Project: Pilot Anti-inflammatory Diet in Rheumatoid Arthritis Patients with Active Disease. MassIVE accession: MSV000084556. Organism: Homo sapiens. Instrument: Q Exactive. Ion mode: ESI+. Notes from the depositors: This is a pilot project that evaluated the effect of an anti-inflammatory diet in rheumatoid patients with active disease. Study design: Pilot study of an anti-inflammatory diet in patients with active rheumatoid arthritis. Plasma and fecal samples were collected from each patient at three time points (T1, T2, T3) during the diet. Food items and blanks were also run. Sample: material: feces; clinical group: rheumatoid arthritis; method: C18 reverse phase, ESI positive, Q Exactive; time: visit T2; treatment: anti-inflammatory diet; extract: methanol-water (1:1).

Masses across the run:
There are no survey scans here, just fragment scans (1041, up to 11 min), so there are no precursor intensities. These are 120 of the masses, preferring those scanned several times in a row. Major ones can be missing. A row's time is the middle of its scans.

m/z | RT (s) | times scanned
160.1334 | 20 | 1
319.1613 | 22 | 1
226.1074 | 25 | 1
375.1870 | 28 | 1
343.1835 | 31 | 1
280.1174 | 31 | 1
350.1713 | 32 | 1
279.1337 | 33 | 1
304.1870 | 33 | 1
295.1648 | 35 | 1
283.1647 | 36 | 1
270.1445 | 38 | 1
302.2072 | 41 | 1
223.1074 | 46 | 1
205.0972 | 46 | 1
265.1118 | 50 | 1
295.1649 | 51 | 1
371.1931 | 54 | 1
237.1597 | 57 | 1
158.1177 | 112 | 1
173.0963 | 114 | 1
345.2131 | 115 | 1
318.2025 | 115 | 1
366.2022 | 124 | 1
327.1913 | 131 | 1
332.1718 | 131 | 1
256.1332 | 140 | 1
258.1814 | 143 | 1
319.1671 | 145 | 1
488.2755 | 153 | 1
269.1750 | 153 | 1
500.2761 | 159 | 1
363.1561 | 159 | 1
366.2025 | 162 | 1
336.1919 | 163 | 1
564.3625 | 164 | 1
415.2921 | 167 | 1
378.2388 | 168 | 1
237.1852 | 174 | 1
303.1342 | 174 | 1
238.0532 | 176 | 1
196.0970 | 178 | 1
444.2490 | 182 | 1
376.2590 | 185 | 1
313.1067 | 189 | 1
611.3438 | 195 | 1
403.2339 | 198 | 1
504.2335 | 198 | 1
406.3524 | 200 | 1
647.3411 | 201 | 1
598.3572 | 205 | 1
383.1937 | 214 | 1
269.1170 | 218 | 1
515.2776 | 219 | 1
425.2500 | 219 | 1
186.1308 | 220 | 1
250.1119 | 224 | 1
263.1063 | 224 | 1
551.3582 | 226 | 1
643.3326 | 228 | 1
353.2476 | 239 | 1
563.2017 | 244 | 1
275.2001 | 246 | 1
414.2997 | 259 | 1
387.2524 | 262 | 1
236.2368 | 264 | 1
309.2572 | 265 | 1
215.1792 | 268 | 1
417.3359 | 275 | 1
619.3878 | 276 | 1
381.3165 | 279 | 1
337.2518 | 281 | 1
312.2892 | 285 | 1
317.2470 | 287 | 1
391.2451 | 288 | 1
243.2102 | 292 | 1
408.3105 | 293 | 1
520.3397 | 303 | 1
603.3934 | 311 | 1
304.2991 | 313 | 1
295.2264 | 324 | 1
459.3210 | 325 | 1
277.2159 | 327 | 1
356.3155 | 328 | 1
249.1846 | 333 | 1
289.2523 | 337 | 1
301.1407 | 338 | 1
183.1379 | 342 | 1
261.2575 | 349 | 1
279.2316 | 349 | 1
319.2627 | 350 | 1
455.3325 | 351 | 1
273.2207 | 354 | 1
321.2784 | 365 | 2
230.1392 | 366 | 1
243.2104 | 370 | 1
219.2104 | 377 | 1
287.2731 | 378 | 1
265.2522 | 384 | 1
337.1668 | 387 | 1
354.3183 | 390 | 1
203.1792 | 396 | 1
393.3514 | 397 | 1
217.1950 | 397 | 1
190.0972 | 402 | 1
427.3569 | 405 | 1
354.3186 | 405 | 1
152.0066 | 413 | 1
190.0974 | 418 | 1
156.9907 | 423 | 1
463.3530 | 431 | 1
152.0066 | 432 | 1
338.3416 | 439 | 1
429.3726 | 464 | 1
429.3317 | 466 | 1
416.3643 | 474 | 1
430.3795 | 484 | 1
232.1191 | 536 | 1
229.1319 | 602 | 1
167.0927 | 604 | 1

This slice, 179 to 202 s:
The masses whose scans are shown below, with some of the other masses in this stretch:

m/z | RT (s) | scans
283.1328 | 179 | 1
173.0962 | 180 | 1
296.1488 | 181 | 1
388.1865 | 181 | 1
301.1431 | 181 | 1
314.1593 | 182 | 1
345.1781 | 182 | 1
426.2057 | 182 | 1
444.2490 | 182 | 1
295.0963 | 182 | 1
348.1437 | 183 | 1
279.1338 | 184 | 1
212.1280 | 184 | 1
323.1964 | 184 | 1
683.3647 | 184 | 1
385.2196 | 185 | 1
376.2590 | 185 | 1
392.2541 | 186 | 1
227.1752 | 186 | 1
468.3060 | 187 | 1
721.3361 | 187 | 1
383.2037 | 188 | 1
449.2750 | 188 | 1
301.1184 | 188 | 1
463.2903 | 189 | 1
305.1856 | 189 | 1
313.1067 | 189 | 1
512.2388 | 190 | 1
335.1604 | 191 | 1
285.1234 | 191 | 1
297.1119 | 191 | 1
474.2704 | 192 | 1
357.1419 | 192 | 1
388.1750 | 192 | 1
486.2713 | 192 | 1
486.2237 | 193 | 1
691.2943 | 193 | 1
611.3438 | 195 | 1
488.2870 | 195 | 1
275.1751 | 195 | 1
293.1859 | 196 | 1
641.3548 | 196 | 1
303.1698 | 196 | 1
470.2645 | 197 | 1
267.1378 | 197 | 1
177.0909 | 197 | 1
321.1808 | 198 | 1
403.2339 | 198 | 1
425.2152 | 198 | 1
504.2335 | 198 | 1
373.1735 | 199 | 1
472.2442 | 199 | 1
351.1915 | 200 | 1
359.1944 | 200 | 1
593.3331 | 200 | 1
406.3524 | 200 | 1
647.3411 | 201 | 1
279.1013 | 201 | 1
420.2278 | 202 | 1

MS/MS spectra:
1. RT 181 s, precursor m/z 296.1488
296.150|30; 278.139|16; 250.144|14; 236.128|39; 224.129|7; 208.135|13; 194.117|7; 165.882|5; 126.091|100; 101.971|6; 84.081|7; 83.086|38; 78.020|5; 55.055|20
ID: Composition C15H22NO5+; not identified further.
Peak assignments: 55.055 C4H7+; 78.020 CH4NO3+; 83.086 C6H11+; 84.081 C5H10N+; 126.091 C7H12NO+; 224.129 C12H18NO3+ (loss of C3H4O2); 236.128 C13H18NO3+ (loss of C2H4O2); 250.144 C14H20NO3+ (loss of CH2O2); 278.139 C15H20NO4+ (loss of H2O); 296.150 precursor

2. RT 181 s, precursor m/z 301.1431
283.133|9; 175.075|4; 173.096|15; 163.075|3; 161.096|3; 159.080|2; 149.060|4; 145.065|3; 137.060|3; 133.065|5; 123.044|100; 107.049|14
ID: Level 3: related to the [M+H-H2O]+ ion of Enterodiol, OCC(Cc1cccc(O)c1)C(CO)Cc1cccc(O)c1, with +O (+15.9949 Da). (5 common, 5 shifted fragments) Ion formula C18H21O4+. Likely change: an extra oxygen (hydroxylated or oxidized form). The formula is firmer than the structure.
Peak assignments: 107.049 C7H7O+; 123.044 C7H7O2+; 133.065 C9H9O+; 137.060 C8H9O2+; 145.065 C10H9O+; 149.060 C9H9O2+; 159.080 C11H11O+; 161.096 C11H13O+; 163.075 C10H11O2+; 173.096 C12H13O+; 175.075 C11H11O2+; 283.133 C18H19O3+ (loss of H2O)

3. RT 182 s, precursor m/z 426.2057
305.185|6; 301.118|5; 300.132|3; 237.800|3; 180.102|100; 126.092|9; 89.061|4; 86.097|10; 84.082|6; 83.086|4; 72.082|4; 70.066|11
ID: Low-mass fragments fit 126.092 C7H12NO+, 86.097 C5H12N+, 84.082 C5H10N+. Ranked ion formulas (unconfirmed): C20H32N3O5S+, score 0.21. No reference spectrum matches.

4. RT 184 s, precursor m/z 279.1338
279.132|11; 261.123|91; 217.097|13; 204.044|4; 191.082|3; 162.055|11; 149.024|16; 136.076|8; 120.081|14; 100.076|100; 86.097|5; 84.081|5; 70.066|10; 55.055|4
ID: Composition C14H19N2O4+; not identified further. Possibly formed in the source.
Peak assignments: 70.066 C4H8N+; 84.081 C5H10N+; 86.097 C5H12N+; 100.076 C5H10NO+; 120.081 C8H10N+; 136.076 C8H10NO+; 149.024 C8H5O3+; 162.055 C9H8NO2+; 217.097 C12H13N2O2+ (loss of C2H6O2); 261.123 C14H17N2O3+ (loss of H2O); 279.132 precursor

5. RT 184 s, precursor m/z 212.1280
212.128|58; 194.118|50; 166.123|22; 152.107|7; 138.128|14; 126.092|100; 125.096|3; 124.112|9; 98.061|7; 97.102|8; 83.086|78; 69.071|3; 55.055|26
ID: Composition C11H18NO3+; not identified further.
Peak assignments: 55.055 C4H7+; 83.086 C6H11+; 97.102 C7H13+; 98.061 C5H8NO+; 124.112 C8H14N+ (loss of C3H4O3); 126.092 C7H12NO+ (loss of C4H6O2); 138.128 C9H16N+ (loss of C2H2O3); 152.107 C9H14NO+ (loss of C2H4O2); 166.123 C10H16NO+ (loss of CH2O2); 194.118 C11H16NO2+ (loss of H2O); 212.128 precursor

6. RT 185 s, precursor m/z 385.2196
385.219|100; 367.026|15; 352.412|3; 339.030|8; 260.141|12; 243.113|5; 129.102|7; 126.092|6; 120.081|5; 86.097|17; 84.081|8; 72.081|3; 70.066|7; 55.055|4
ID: Low-mass fragments fit 129.102 C6H13N2O+, 126.092 C7H12NO+, 120.081 C8H10N+, 86.097 C5H12N+, 84.081 C5H10N+, 72.081 C4H10N+, 70.066 C4H8N+. Commonly read as 120.081 (phenylalanine immonium), 86.097 (leucine or isoleucine immonium), 84.081 (lysine or pipecolate immonium), though other structures fit. Formula: undetermined. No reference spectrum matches.

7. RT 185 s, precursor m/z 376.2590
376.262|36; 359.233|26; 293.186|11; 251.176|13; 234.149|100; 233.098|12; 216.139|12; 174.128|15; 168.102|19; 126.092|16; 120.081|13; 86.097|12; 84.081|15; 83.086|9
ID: Ion C21H34N3O3+, likely [M+H]+ of C21H33N3O3; structure open.
Peak assignments: 83.086 C6H11+; 84.081 C5H10N+; 86.097 C5H12N+; 120.081 C8H10N+; 126.092 C7H12NO+; 168.102 C9H14NO2+; 174.128 C12H16N+; 216.139 C14H18NO+; 234.149 C14H20NO2+; 251.176 C14H23N2O2+; 293.186 C16H25N2O3+ (loss of C5H9N); 359.233 C21H31N2O3+ (loss of NH3); 376.262 precursor

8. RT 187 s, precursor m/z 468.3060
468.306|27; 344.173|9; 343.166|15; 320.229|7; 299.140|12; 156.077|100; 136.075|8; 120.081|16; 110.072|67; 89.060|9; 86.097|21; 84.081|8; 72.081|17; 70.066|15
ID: Ion C24H42N3O6+, likely [M+H]+ of C24H41N3O6; structure open. Likely class: Carboxylic acids and derivatives. This scan alone may not settle the call.
Peak assignments: 70.066 C4H8N+; 72.081 C4H10N+; 84.081 C5H10N+; 86.097 C5H12N+; 110.072 C5H8N3+; 120.081 C8H10N+; 156.077 C6H10N3O2+; 468.306 precursor

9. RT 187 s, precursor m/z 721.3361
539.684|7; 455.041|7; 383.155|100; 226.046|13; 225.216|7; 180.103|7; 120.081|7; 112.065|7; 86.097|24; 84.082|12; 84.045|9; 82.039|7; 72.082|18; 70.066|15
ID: Low-mass fragments fit 120.081 C8H10N+, 86.097 C5H12N+, 84.082 C5H10N+, 84.045 C4H6NO+, 72.082 C4H10N+, 70.066 C4H8N+. Commonly read as 86.097 (leucine or isoleucine immonium), 70.066 (proline immonium), though other structures fit. Formula: undetermined. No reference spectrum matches.

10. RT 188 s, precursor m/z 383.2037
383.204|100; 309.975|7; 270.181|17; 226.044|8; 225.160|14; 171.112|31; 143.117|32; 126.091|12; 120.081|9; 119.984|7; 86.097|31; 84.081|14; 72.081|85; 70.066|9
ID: Low-mass fragments fit 120.081 C8H10N+, 86.097 C5H12N+, 84.081 C5H10N+, 72.081 C4H10N+, 70.066 C4H8N+. Commonly read as 86.097 (leucine or isoleucine immonium), 84.081 (lysine or pipecolate immonium), though other structures fit. Formula: undetermined. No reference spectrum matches.

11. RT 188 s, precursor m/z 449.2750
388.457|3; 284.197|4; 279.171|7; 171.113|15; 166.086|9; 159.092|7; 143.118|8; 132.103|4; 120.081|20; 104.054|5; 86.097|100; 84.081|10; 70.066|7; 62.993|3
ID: Ion C23H37N4O5+, likely [M+H]+ of C23H36N4O5; structure open.
Peak assignments: 70.066 C4H8N+; 84.081 C5H10N+; 86.097 C5H12N+; 120.081 C8H10N+; 143.118 C7H15N2O+; 159.092 C10H11N2+; 166.086 C9H12NO2+; 171.113 C8H15N2O2+; 279.171 C15H23N2O3+; 284.197 C14H26N3O3+

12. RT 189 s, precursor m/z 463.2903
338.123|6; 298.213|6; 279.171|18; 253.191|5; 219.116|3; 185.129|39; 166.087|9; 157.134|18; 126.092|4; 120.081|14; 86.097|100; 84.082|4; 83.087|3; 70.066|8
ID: Ion C24H39N4O5+, likely [M+H]+ of C24H38N4O5; structure open.
Peak assignments: 70.066 C4H8N+; 86.097 C5H12N+; 120.081 C8H10N+; 157.134 C8H17N2O+; 166.087 C9H12NO2+; 185.129 C9H17N2O2+; 253.191 C14H25N2O2+; 279.171 C15H23N2O3+; 298.213 C15H28N3O3+

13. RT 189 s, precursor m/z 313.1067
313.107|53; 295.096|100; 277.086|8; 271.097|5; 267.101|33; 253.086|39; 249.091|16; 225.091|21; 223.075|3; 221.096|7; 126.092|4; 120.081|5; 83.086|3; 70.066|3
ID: Ion C18H17O5+, likely [M+H]+ of C18H16O5; structure open.
Peak assignments: 221.096 C16H13O+ (loss of C2H4O4); 225.091 C15H13O2+ (loss of C3H4O3); 249.091 C17H13O2+ (loss of CH2O2 + H2O); 253.086 C16H13O3+ (loss of C2H4O2); 267.101 C17H15O3+ (loss of CH2O2); 271.097 C16H15O4+ (loss of C2H2O); 277.086 C18H13O3+ (loss of 2 H2O); 295.096 C18H15O4+ (loss of H2O); 313.107 precursor

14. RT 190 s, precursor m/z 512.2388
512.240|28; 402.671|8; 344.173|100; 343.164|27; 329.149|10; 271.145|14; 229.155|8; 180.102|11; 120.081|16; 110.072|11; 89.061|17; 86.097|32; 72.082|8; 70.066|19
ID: Low-mass fragments fit 120.081 C8H10N+, 89.061 C4H9O2+, 86.097 C5H12N+, 72.082 C4H10N+, 70.066 C4H8N+. Commonly read as 120.081 (phenylalanine immonium), 89.061 (polyethylene glycol unit), 86.097 (leucine or isoleucine immonium), though other structures fit. Ranked ion formulas (unconfirmed): C27H34N3O7+, score 0.26. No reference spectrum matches.

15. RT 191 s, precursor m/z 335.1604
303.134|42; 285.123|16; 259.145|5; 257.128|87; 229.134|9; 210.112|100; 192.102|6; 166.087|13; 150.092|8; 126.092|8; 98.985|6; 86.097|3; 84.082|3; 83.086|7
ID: Ion C17H23N2O5+, likely [M+H]+ of C17H22N2O5; structure open. This scan alone may not settle the call.
Peak assignments: 83.086 C6H11+; 126.092 C7H12NO+; 150.092 C9H12NO+; 166.087 C9H12NO2+; 192.102 C11H14NO2+; 210.112 C11H16NO3+; 229.134 C14H17N2O+; 257.128 C15H17N2O2+ (loss of C2H6O3); 259.145 C15H19N2O2+ (loss of C2H4O3); 285.123 C16H17N2O3+; 303.134 C16H19N2O4+ (loss of CH4O)

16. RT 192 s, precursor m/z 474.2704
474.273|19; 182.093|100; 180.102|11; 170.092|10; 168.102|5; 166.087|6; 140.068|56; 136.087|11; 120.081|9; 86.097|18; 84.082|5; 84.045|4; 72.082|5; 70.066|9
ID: Low-mass fragments fit 170.092 C7H12N3O2+, 136.087 C7H10N3+, 120.081 C8H10N+, 86.097 C5H12N+, 70.066 C4H8N+. Commonly read as 86.097 (leucine or isoleucine immonium), though other structures fit. Formula: undetermined. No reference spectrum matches.

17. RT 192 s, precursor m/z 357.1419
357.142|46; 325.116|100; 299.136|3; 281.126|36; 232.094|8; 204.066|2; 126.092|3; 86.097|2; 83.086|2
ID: Comes out with scan 15, and together they fit one molecule, C17H22N2O5, as [M+H]+ there and [M+Na]+ here. That would make the ion C17H22N2NaO5+.
Peak assignments: 232.094 C11H15NNaO3+; 281.126 C15H18N2NaO2+ (loss of C2H4O3); 325.116 C16H18N2NaO4+ (loss of CH4O); 357.142 precursor

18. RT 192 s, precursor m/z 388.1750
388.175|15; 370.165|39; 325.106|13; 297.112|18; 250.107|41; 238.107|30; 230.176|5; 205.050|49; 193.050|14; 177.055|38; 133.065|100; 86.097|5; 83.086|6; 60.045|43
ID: Tentative composition C21H26NO6+.
Peak assignments: 60.045 C2H6NO+; 83.086 C6H11+; 86.097 C5H12N+; 133.065 C9H9O+; 177.055 C10H9O3+; 193.050 C10H9O4+; 205.050 C11H9O4+; 238.107 C12H16NO4+; 250.107 C13H16NO4+; 297.112 C18H17O4+ (loss of C3H9NO2); 325.106 C19H17O5+; 370.165 C21H24NO5+ (loss of H2O); 388.175 precursor

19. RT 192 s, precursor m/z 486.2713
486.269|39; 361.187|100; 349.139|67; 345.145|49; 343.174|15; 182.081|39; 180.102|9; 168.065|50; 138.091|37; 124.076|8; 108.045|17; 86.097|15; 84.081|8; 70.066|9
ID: Low-mass fragments fit 108.045 C6H6NO+, 86.097 C5H12N+, 84.081 C5H10N+, 70.066 C4H8N+. Commonly read as 86.097 (leucine or isoleucine immonium), though other structures fit. Formula: undetermined. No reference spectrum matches.

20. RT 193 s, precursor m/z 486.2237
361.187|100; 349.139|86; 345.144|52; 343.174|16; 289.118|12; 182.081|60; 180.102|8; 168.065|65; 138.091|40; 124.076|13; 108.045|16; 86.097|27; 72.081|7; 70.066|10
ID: Low-mass fragments fit 124.076 C7H10NO+, 108.045 C6H6NO+, 86.097 C5H12N+, 72.081 C4H10N+, 70.066 C4H8N+. Commonly read as 86.097 (leucine or isoleucine immonium), though other structures fit. Formula: undetermined. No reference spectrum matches.

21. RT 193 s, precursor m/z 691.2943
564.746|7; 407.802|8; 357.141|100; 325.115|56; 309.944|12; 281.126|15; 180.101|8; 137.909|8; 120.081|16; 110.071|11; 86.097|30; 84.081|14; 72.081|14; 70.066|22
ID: Comes out with scan 15, and the two masses fit one molecule, C17H22N2O5, as [M+H]+ there and [2M+Na]+ here. That would make the ion C34H44N4NaO10+.
Peak assignments: 70.066 C4H8N+; 72.081 C4H10N+; 84.081 C5H10N+; 86.097 C5H12N+; 110.071 C5H8N3+; 120.081 C8H10N+

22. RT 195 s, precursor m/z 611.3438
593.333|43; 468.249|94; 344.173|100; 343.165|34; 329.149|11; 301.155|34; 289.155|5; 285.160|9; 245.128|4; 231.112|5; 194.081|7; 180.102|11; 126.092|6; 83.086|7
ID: Ion C33H47N4O7+, likely [M+H]+ of C33H46N4O7; structure open.
Peak assignments: 83.086 C6H11+; 126.092 C7H12NO+; 180.102 C10H14NO2+; 194.081 C10H12NO3+; 231.112 C13H15N2O2+; 245.128 C14H17N2O2+; 285.160 C17H21N2O2+; 289.155 C16H21N2O3+; 301.155 C17H21N2O3+; 329.149 C18H21N2O4+; 343.165 C19H23N2O4+; 344.173 C19H24N2O4+•; 468.249 C26H34N3O5+; 593.333 C33H45N4O6+ (loss of H2O)

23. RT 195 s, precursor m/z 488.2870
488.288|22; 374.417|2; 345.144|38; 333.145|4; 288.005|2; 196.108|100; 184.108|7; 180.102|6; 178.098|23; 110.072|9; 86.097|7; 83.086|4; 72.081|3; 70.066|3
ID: Low-mass fragments fit 86.097 C5H12N+. Formula: undetermined. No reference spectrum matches.

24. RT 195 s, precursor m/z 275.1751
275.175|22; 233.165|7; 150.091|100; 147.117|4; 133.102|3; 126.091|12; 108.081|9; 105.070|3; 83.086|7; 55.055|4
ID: Tentative composition C16H23N2O2+.
Peak assignments: 83.086 C6H11+; 108.081 C7H10N+; 126.091 C7H12NO+; 150.091 C9H12NO+; 233.165 C14H21N2O+ (loss of C2H2O); 275.175 precursor

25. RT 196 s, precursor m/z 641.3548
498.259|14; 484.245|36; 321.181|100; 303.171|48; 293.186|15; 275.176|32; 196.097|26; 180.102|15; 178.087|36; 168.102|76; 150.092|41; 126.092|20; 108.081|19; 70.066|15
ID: Tentative composition C34H49N4O8+. Another ion of the same compound would help confirm this.
Peak assignments: 70.066 C4H8N+; 108.081 C7H10N+; 126.092 C7H12NO+; 150.092 C9H12NO+; 168.102 C9H14NO2+; 178.087 C10H12NO2+; 180.102 C10H14NO2+; 196.097 C10H14NO3+; 275.176 C16H23N2O2+; 293.186 C16H25N2O3+; 303.171 C17H23N2O3+; 321.181 C17H25N2O4+; 484.245 C26H34N3O6+; 498.259 C27H36N3O6+

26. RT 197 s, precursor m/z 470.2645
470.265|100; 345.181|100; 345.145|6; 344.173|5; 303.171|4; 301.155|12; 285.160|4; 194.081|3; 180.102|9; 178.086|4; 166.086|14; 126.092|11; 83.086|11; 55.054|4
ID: Tentative composition C26H36N3O5+. Possibly formed in the source.
Peak assignments: 83.086 C6H11+; 126.092 C7H12NO+; 166.086 C9H12NO2+; 180.102 C10H14NO2+; 285.160 C17H21N2O2+; 301.155 C17H21N2O3+; 345.145 C18H21N2O5+; 345.181 C19H25N2O4+; 470.265 precursor

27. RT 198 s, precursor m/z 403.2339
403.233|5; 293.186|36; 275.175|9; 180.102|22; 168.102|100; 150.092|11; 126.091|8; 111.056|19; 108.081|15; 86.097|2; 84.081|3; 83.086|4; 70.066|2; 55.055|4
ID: Tentative composition C21H31N4O4+.
Peak assignments: 83.086 C6H11+; 108.081 C7H10N+; 111.056 C5H7N2O+; 126.091 C7H12NO+; 150.092 C9H12NO+; 168.102 C9H14NO2+; 180.102 C10H14NO2+; 275.175 C16H23N2O2+; 293.186 C16H25N2O3+; 403.233 precursor

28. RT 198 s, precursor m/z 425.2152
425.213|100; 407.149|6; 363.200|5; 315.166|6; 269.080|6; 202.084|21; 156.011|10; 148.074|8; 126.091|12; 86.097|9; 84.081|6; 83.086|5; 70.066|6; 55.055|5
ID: Low-mass fragments fit 86.097 C5H12N+, 84.081 C5H10N+, 83.086 C6H11+, 70.066 C4H8N+, 55.055 C4H7+. Commonly read as 86.097 (leucine or isoleucine immonium), 84.081 (lysine or pipecolate immonium), 70.066 (proline immonium), though other structures fit. Formula: undetermined. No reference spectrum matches.

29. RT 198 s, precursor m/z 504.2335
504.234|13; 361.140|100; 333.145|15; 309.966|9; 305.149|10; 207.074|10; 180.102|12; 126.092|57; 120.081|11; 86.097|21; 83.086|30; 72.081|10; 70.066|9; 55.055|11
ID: Low-mass fragments fit 126.092 C7H12NO+, 120.081 C8H10N+, 86.097 C5H12N+, 83.086 C6H11+, 72.081 C4H10N+, 70.066 C4H8N+, 55.055 C4H7+. Commonly read as 86.097 (leucine or isoleucine immonium), though other structures fit. Ranked ion formulas (unconfirmed): C25H34N3O8+, score 0.20. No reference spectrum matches.

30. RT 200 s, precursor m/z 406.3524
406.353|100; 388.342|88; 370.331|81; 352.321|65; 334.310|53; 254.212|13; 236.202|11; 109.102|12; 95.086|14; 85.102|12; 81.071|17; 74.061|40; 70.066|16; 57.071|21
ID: Ion C22H48NO5+, likely [M+H]+ of C22H47NO5; structure open.
Peak assignments: 57.071 C4H9+; 70.066 C4H8N+; 74.061 C3H8NO+; 81.071 C6H9+; 85.102 C6H13+; 95.086 C7H11+; 109.102 C8H13+; 334.310 C22H40NO+; 352.321 C22H42NO2+ (loss of 3 H2O); 370.331 C22H44NO3+ (loss of 2 H2O); 388.342 C22H46NO4+ (loss of H2O); 406.353 precursor
Structure candidates for C22H47NO5 [M+H]+, most likely first: 2-amino-12,16-dimethylicosane-3,5,10,14,15-pentol, CCCCC(C)C(O)C(O)CC(C)CC(O)CCCCC(O)CC(O)C(C)N: 0.49; 2-amino-12,16-dimethylicosane-3,4,10,14,15-pentol, CCCCC(C)C(O)C(O)CC(C)CC(O)CCCCCC(O)C(O)C(C)N: 0.06; 1-amino-12,16-dimethylicosane-3,5,10,14,15-pentol, CCCCC(C)C(O)C(O)CC(C)CC(O)CCCCC(O)CC(O)CCN: 0.03; something else: 0.42

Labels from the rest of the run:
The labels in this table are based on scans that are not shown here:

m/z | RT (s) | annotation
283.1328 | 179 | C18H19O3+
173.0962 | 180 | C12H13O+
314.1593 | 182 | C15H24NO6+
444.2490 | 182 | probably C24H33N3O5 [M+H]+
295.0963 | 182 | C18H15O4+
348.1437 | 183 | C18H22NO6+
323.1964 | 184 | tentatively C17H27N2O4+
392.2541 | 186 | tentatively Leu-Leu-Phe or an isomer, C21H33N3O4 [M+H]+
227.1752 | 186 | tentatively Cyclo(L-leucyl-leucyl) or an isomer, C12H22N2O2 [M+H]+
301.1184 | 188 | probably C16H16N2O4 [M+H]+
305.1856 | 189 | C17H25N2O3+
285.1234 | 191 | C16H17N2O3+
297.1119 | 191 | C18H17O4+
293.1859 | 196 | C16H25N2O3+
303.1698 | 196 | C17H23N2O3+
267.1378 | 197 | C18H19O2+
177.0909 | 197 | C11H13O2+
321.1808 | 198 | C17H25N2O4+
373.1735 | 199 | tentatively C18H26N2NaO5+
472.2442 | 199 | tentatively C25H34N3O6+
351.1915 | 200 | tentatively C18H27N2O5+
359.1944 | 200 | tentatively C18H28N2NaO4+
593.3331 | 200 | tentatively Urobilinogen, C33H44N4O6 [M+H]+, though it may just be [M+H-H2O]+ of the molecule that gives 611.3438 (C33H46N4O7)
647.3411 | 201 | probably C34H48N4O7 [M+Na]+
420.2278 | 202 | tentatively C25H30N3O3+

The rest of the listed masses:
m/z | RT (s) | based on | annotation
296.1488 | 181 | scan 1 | C15H22NO5+
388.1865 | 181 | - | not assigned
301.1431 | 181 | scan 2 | C18H21O4+
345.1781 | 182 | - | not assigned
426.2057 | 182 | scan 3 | not assigned
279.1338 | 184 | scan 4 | C14H19N2O4+
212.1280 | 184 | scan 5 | C11H18NO3+
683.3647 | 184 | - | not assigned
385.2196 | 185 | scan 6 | not assigned
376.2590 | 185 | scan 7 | probably C21H33N3O3 [M+H]+
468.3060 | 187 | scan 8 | probably C24H41N3O6 [M+H]+
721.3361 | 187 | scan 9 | not assigned
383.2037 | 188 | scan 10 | not assigned
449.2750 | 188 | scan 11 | probably C23H36N4O5 [M+H]+
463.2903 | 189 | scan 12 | probably C24H38N4O5 [M+H]+
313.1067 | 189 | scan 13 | probably C18H16O5 [M+H]+
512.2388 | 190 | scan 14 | not assigned
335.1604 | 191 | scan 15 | probably C17H22N2O5 [M+H]+
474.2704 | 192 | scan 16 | not assigned
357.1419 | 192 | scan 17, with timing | probably [M+Na]+ of the molecule that gives 335.1604 (C17H22N2O5)
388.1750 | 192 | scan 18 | tentatively C21H26NO6+
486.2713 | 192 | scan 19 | not assigned
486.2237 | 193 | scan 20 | not assigned
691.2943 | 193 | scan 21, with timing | probably [2M+Na]+ of the molecule that gives 335.1604 (C17H22N2O5)
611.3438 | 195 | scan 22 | probably C33H46N4O7 [M+H]+
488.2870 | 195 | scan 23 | not assigned
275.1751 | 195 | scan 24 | tentatively C16H23N2O2+
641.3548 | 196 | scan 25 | tentatively C34H49N4O8+
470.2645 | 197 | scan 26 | tentatively C26H36N3O5+
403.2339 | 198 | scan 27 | tentatively C21H31N4O4+
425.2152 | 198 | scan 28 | not assigned
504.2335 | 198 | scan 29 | not assigned
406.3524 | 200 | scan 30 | probably C22H47NO5 [M+H]+
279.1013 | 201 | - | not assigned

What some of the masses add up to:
- At 191 s, 3 masses probably come from one molecule, C17H22N2O5: 335.1604 [M+H]+, 357.1419 [M+Na]+ and 691.2943 [2M+Na]+.